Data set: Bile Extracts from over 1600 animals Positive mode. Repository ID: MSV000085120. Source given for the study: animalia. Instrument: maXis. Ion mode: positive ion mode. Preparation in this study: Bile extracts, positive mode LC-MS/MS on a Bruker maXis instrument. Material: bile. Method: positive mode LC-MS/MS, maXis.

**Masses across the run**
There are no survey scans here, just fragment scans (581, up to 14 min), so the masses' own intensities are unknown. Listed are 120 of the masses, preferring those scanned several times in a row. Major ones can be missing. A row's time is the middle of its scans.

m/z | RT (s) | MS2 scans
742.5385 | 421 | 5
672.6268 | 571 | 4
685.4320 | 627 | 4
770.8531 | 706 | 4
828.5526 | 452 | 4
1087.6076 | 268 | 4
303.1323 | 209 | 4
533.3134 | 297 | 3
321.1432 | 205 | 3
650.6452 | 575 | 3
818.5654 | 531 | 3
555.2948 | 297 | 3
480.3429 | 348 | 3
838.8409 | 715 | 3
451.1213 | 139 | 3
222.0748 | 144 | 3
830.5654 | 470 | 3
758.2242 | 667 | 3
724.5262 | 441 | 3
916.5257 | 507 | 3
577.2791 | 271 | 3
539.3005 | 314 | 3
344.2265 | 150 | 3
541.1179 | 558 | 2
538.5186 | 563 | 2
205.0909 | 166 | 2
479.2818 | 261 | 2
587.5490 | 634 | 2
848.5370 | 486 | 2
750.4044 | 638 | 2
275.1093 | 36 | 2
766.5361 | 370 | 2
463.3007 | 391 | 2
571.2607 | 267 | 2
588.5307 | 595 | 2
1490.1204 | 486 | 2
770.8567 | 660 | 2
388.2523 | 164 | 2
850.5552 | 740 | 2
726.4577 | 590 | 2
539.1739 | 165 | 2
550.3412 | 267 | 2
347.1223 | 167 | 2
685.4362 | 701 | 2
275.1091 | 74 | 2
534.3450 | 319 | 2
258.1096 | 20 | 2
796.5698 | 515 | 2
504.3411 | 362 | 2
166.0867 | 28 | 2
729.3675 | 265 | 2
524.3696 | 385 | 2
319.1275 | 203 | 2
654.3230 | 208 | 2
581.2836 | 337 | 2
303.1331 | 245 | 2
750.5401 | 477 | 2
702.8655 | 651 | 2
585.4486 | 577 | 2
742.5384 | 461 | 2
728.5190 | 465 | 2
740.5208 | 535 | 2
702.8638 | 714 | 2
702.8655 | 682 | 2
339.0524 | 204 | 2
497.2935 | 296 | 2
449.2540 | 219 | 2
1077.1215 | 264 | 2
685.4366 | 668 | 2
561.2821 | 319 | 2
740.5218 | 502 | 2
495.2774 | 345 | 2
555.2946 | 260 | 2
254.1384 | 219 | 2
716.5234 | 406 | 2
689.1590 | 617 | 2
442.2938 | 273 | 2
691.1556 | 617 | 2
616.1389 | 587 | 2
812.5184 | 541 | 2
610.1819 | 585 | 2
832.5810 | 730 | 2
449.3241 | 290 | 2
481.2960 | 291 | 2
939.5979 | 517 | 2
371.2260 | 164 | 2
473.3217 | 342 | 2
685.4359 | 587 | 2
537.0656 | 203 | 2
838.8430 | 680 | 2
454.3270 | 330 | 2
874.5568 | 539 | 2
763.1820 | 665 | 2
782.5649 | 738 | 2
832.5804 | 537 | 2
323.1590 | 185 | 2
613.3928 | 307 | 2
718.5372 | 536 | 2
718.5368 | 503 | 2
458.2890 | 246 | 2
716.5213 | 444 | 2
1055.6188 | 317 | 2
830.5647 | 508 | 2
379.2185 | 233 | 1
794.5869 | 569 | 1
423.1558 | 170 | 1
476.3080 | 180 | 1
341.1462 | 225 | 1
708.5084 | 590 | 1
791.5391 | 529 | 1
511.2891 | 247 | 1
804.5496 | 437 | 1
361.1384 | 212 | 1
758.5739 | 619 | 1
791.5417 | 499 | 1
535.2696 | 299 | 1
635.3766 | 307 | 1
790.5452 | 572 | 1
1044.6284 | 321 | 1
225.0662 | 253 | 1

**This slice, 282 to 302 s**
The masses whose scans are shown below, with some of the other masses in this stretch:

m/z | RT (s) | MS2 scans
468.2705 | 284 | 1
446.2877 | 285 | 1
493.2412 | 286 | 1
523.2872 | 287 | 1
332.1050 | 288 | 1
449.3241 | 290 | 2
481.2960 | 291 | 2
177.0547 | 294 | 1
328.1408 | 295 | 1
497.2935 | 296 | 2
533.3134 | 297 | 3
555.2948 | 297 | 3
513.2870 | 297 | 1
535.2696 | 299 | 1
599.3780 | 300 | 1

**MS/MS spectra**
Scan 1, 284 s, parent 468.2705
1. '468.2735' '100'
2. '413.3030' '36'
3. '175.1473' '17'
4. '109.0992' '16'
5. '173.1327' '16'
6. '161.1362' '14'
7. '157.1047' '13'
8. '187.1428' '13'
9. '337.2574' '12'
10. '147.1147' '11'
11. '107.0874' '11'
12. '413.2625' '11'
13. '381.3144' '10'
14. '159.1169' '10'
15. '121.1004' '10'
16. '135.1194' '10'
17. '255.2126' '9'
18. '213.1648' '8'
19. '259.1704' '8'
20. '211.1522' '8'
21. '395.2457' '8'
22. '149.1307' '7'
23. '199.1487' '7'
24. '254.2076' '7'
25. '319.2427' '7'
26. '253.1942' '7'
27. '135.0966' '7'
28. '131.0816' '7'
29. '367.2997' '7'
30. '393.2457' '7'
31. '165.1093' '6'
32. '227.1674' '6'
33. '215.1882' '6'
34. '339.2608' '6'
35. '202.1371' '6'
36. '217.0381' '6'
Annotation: By mass alone: 173.1327 C13H17+, 159.1169 C12H15+.

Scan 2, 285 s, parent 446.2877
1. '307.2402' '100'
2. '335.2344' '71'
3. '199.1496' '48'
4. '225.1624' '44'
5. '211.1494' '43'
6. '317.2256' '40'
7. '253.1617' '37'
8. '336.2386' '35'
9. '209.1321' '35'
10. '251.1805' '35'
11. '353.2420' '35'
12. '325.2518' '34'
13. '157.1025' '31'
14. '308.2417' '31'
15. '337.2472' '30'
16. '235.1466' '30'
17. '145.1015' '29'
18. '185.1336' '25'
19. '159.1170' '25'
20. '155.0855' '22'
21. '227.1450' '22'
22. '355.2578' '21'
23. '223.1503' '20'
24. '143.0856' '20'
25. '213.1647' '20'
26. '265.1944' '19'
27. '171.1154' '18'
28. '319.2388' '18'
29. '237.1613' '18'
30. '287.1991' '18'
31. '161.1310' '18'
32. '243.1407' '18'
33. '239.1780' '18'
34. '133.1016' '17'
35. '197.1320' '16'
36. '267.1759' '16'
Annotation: Best ion formula, uncertain: C26H40NO5+.
Annotated peaks: m/z 335.2344 C24H31O+ | m/z 325.2518 C23H33O+ | m/z 319.2388 C24H31+ | m/z 317.2256 C24H29+ | m/z 307.2402 C23H31+ | m/z 287.1991 C19H27O2+ | m/z 267.1759 C19H23O+ | m/z 265.1944 C20H25+ | m/z 251.1805 C19H23+ | m/z 239.1780 C18H23+ | m/z 237.1613 C18H21+ | m/z 235.1466 C18H19+ | m/z 225.1624 C17H21+ | m/z 213.1647 C16H21+ | m/z 211.1494 C16H19+ | m/z 209.1321 C16H17+ | m/z 199.1496 C15H19+ | m/z 197.1320 C15H17+ | m/z 185.1336 C14H17+ | m/z 171.1154 C13H15+ | m/z 161.1310 C12H17+ | m/z 159.1170 C12H15+ | m/z 155.0855 C12H11+ | m/z 145.1015 C11H13+ | m/z 143.0856 C11H11+ | m/z 133.1016 C10H13+

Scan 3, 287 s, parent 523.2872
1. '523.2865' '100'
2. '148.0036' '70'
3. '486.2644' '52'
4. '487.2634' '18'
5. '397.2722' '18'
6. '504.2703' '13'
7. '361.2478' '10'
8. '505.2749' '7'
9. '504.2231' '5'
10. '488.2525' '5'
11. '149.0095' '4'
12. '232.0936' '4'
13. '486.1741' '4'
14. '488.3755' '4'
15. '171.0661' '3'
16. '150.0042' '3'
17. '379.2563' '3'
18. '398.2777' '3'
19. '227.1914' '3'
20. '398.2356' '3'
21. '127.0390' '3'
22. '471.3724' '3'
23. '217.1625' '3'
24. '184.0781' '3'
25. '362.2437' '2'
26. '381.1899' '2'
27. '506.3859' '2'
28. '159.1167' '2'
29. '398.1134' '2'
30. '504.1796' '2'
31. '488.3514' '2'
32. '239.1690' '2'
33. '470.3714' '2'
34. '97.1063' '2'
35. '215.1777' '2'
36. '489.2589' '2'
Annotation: Likely Taurodeoxycholic acid, CC(CCC(=O)NCCS(=O)(=O)O)C1CCC2C3CCC4CC(O)CCC4(C)C3CC(O)C12C or a close isomer (C26H45NO6S, [M+Na]+). Likely class: Steroids and steroid derivatives. The selected precursor is its M+1 isotope peak.

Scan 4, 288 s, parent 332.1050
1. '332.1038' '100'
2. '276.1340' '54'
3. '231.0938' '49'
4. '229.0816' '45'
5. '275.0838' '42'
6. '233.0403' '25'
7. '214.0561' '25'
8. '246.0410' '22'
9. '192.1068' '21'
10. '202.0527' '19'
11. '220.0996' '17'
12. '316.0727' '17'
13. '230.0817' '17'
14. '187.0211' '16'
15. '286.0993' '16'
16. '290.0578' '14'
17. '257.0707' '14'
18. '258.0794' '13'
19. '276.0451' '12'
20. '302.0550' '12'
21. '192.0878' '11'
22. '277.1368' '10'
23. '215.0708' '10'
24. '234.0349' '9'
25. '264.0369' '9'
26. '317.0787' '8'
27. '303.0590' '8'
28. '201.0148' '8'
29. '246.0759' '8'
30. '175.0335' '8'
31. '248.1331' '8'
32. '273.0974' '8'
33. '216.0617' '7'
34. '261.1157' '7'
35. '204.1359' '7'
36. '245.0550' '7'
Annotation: Precursor loses C3H6 to 290.0578, CH2O2 to 286.0993, C4H8 to 276.0451.

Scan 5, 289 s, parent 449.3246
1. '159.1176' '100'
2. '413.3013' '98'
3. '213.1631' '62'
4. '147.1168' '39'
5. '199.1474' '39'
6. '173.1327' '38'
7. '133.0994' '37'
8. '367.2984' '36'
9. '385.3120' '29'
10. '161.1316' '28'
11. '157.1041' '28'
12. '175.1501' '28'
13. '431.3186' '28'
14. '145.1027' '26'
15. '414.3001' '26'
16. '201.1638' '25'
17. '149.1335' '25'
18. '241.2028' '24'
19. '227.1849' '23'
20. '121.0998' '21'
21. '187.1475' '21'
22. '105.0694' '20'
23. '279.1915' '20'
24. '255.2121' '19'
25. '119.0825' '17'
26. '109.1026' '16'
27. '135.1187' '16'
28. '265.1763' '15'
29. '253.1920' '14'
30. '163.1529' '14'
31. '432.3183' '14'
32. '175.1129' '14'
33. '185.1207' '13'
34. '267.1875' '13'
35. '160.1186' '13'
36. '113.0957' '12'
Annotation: The ion is C27H45O5+. Likely class: Steroids and steroid derivatives.
Annotated peaks: m/z 431.3186 C27H43O4+ (loss of H2O) | m/z 413.3013 C27H41O3+ (loss of 2 H2O) | m/z 385.3120 C26H41O2+ (loss of CH2O2 + H2O) | m/z 367.2984 C26H39O+ | m/z 255.2121 C19H27+ | m/z 213.1631 C16H21+ | m/z 201.1638 C15H21+ | m/z 199.1474 C15H19+ | m/z 187.1475 C14H19+ | m/z 175.1129 C12H15O+ | m/z 173.1327 C13H17+ | m/z 161.1316 C12H17+ | m/z 159.1176 C12H15+ | m/z 149.1335 C11H17+ | m/z 147.1168 C11H15+ | m/z 133.0994 C10H13+ | m/z 121.0998 C9H13+ | m/z 113.0957 C7H13O+ | m/z 109.1026 C8H13+ | m/z 105.0694 C8H9+

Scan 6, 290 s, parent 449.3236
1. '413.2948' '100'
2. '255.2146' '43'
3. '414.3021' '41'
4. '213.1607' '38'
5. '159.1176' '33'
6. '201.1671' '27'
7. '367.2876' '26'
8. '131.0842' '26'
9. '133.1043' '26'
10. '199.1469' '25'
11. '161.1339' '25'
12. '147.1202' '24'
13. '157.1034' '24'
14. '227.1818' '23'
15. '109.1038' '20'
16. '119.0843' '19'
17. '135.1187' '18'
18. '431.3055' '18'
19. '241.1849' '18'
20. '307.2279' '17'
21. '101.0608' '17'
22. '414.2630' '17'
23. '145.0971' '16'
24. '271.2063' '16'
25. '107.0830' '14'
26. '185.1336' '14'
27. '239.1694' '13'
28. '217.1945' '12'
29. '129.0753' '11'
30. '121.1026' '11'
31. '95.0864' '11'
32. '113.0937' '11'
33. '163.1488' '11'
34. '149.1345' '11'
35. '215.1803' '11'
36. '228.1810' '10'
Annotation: The ion is C27H45O5+. Some main peaks are unassigned, so the spectrum may be mixed.

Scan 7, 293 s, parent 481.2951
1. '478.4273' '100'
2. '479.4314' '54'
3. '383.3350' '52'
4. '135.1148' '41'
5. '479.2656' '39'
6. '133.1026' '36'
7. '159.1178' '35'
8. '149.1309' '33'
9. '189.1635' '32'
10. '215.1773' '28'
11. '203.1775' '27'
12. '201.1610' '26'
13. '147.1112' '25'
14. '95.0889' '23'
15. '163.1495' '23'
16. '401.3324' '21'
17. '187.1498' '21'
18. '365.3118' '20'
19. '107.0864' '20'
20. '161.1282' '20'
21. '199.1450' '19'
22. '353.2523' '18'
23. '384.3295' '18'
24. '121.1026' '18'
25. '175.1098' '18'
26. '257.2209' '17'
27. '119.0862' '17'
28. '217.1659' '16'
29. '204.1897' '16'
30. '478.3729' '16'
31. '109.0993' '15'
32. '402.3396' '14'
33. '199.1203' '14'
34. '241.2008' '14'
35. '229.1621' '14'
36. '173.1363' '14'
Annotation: Best ion formula, uncertain: C27H45O5S+. A better scan would help confirm this. Some main peaks are unassigned, so the spectrum may be mixed.

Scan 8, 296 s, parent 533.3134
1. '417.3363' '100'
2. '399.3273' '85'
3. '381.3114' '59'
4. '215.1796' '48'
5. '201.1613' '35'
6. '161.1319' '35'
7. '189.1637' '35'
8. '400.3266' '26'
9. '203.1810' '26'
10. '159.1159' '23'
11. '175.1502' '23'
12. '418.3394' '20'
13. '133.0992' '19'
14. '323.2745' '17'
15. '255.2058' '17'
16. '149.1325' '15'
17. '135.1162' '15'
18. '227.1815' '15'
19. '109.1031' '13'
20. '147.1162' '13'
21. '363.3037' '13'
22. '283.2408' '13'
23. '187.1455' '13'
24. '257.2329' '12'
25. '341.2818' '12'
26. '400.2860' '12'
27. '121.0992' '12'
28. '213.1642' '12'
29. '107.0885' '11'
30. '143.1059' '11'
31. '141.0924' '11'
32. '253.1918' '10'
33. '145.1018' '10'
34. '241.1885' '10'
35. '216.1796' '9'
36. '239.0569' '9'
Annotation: Likely formula C27H48O8S ([M+H]+, ion C27H49O8S+). Likely class: Steroids and steroid derivatives.
Annotated peaks: m/z 417.3363 C24H49O3S+ | m/z 399.3273 C24H47O2S+ | m/z 341.2818 C24H37O+ | m/z 283.2408 C21H31+ | m/z 227.1815 C14H27S+ | m/z 215.1796 C16H23+ | m/z 213.1642 C16H21+ | m/z 189.1637 C14H21+ | m/z 175.1502 C10H23S+ | m/z 161.1319 C12H17+ | m/z 159.1159 C12H15+ | m/z 149.1325 C11H17+ | m/z 147.1162 C11H15+ | m/z 145.1018 C11H13+ | m/z 143.1059 C8H15O2+ | m/z 135.1162 C10H15+
Ranked candidates for C27H48O8S [M+H]+: CC(CCC(O)C(CO)COS(=O)(=O)O)C1CCC2C3C(O)CC4CC(O)CCC4(C)C3CCC12C (in silico): 0.07 | CC(CCC(O)C(CO)COS(=O)(=O)O)C1CCC2C3CCC4CC(O)CCC4(C)C3CC(O)C12C (in silico): 0.03 | not listed: 0.90

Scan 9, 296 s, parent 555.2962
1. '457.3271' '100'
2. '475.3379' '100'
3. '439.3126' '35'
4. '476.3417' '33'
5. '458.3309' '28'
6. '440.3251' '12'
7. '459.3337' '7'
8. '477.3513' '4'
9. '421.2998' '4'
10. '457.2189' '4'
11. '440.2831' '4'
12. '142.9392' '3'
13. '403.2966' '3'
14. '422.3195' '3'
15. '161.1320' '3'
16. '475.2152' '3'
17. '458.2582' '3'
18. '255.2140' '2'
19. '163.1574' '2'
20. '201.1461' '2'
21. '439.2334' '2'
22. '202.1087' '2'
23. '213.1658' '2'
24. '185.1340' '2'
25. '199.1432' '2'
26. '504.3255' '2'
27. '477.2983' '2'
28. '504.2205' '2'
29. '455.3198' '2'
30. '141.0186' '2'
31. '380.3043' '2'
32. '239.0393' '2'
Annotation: Appears at about the same time as scan 8, and the two masses fit one molecule, C27H48O8S, as [M+H]+ there and [M+Na]+ here. That would make the ion C27H48NaO8S+.
Annotated peaks: m/z 475.3379 C27H48NaO5+ (loss of SO3) | m/z 457.3271 C27H46NaO4+ (loss of H2O4S) | m/z 457.2189 C21H38NaO7S+ (loss of C6H10O) | m/z 421.2998 C22H45O5S+

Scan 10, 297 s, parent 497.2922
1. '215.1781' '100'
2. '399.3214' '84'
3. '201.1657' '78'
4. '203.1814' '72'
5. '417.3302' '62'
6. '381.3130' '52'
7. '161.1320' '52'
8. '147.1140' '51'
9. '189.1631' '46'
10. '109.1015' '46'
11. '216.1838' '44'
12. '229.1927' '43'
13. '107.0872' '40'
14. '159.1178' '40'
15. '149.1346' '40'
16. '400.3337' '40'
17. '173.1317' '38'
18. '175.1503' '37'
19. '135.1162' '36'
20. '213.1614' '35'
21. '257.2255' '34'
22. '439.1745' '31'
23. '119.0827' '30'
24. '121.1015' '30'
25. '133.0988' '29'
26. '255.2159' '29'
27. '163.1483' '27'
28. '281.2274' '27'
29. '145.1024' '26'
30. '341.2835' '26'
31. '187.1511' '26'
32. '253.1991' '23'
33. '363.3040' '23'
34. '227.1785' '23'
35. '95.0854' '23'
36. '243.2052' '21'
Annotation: The ion is C27H45O6S+.
Annotated peaks: m/z 399.3214 C27H43O2+ (loss of H2O4S) | m/z 363.3040 C24H43S+ | m/z 257.2255 C19H29+ | m/z 255.2159 C16H31S+ | m/z 253.1991 C16H29S+ | m/z 229.1927 C17H25+ | m/z 227.1785 C17H23+ | m/z 215.1781 C16H23+ | m/z 213.1614 C16H21+ | m/z 203.1814 C12H27S+ | m/z 201.1657 C12H25S+ | m/z 189.1631 C14H21+ | m/z 187.1511 C11H23S+ | m/z 175.1503 C10H23S+ | m/z 173.1317 C13H17+ | m/z 163.1483 C12H19+ | m/z 161.1320 C12H17+ | m/z 159.1178 C12H15+ | m/z 145.1024 C11H13+ | m/z 135.1162 C10H15+ | m/z 121.1015 C9H13+ | m/z 109.1015 C8H13+ | m/z 95.0854 C7H11+

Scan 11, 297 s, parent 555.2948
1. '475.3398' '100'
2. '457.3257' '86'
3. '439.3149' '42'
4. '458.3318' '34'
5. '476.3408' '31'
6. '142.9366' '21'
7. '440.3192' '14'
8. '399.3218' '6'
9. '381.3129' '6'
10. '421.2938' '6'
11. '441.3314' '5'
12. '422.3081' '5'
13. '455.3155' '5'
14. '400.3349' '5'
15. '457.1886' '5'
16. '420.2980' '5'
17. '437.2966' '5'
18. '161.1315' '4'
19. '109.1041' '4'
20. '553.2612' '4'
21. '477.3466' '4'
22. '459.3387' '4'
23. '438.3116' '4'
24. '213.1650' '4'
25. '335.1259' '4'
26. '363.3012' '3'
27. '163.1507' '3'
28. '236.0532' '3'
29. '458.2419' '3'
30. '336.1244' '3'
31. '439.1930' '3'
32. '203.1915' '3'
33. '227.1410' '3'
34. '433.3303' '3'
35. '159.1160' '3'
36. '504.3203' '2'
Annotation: Comes out with scan 8, and the two masses fit one molecule, C27H48O8S, as [M+H]+ there and [M+Na]+ here. The ion is then C27H48NaO8S+.
Annotated peaks: m/z 475.3398 C27H48NaO5+ (loss of SO3) | m/z 457.3257 C27H46NaO4+ (loss of H2O4S) | m/z 457.1886 C20H34NaO8S+ (loss of C7H14) | m/z 437.2966 C22H45O6S+ | m/z 399.3218 C25H44NaO2+ | m/z 161.1315 C12H17+

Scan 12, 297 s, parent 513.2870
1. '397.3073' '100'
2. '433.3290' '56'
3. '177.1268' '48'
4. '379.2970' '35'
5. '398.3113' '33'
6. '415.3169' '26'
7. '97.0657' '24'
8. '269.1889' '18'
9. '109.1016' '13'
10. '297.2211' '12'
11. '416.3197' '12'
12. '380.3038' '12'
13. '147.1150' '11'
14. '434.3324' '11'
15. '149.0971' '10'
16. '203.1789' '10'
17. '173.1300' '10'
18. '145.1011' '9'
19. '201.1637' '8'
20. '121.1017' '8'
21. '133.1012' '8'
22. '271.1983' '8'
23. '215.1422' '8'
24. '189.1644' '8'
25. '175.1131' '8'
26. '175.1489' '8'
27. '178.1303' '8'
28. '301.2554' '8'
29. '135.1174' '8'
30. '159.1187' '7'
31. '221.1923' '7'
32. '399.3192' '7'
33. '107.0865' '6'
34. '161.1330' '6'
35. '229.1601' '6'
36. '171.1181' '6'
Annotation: The ion is C27H45O7S+. Some main peaks are unassigned, so the spectrum may be mixed.

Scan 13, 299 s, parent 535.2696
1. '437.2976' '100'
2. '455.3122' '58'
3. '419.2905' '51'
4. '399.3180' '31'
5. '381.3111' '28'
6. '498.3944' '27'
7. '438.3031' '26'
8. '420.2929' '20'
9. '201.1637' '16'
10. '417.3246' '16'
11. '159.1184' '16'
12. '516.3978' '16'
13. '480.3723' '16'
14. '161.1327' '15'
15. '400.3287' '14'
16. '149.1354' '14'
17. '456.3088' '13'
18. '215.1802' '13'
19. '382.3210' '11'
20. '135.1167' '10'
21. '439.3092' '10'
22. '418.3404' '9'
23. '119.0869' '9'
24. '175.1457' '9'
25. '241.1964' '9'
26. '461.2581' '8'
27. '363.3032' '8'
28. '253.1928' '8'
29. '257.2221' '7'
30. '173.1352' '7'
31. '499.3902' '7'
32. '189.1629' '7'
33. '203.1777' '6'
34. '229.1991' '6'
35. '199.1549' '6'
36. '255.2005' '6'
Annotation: The ion is C27H44NaO7S+. This ion alone may not settle the call. Some main peaks are unassigned, so the spectrum may be mixed.

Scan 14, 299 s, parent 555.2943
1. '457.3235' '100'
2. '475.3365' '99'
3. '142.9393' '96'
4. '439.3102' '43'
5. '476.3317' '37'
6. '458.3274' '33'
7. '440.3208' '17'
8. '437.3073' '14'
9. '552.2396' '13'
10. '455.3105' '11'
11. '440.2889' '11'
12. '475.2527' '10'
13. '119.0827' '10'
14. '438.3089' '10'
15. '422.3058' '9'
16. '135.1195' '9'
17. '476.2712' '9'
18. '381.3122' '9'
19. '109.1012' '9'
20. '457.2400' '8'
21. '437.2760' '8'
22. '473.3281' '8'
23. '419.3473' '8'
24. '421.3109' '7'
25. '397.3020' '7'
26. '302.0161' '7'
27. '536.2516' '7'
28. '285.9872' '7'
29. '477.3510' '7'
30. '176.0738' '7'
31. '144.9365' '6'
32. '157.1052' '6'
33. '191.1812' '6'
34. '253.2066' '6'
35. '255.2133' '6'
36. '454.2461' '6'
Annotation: Elutes with scan 8, and the two masses fit one molecule, C27H48O8S, as [M+H]+ there and [M+Na]+ here. The ion is then C27H48NaO8S+.
Annotated peaks: m/z 475.3365 C27H48NaO5+ (loss of SO3) | m/z 419.3473 C25H48NaO3+ | m/z 255.2133 C16H31S+ | m/z 157.1052 C9H17S+ | m/z 142.9393 C2NaO4S+ | m/z 109.1012 C8H13+

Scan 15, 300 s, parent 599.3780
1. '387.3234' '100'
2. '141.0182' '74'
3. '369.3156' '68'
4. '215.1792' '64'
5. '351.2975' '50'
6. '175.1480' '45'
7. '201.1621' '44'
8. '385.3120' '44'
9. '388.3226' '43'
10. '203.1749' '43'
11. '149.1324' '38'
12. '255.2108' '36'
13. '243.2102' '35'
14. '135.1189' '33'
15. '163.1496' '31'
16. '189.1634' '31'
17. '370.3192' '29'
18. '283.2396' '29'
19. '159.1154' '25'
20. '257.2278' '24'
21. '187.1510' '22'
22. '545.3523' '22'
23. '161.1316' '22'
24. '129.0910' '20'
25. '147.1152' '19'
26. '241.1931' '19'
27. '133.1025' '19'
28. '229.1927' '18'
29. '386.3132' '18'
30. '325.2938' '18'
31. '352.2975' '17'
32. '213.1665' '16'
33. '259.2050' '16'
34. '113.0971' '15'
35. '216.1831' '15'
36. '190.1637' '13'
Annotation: Likely formula C32H54O10 ([M+H]+, ion C32H55O10+). Likely class: Steroids and steroid derivatives.
Annotated peaks: m/z 387.3234 C26H43O2+ | m/z 385.3120 C26H41O2+ | m/z 369.3156 C26H41O+ | m/z 283.2396 C21H31+ | m/z 259.2050 C18H27O+ | m/z 257.2278 C19H29+ | m/z 255.2108 C19H27+ | m/z 243.2102 C18H27+ | m/z 241.1931 C18H25+ | m/z 229.1927 C17H25+ | m/z 215.1792 C16H23+ | m/z 201.1621 C15H21+ | m/z 189.1634 C14H21+ | m/z 175.1480 C13H19+ | m/z 161.1316 C12H17+ | m/z 159.1154 C12H15+ | m/z 149.1324 C11H17+ | m/z 147.1152 C11H15+ | m/z 141.0182 C6H5O4+ | m/z 133.1025 C10H13+ | m/z 129.0910 C7H13O2+ | m/z 113.0971 C7H13O+

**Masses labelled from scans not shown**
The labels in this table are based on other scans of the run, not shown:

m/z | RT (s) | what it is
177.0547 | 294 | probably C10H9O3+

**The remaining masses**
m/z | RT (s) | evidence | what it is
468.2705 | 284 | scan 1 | unassigned
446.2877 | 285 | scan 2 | tentatively C26H40NO5+
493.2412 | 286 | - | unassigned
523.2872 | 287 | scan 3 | perhaps an isotope peak of C26H45NNaO6S+
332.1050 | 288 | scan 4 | unassigned
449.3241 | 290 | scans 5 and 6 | C27H45O5+
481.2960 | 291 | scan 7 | tentatively C27H45O5S+ (the spectrum may be mixed)
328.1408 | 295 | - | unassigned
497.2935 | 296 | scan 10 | C27H45O6S+
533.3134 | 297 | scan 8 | probably C27H48O8S [M+H]+
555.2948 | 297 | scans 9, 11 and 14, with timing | probably [M+Na]+ of the molecule that gives 533.3134 (C27H48O8S)
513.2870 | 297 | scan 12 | probably C27H45O7S+ (the spectrum may be mixed)
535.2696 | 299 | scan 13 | probably C27H44NaO7S+ (the spectrum may be mixed)
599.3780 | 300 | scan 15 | probably C32H54O10 [M+H]+

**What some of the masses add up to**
- At 297 s, 2 masses probably come from one molecule, C27H48O8S: 533.3134 [M+H]+ and 555.2948 [M+Na]+.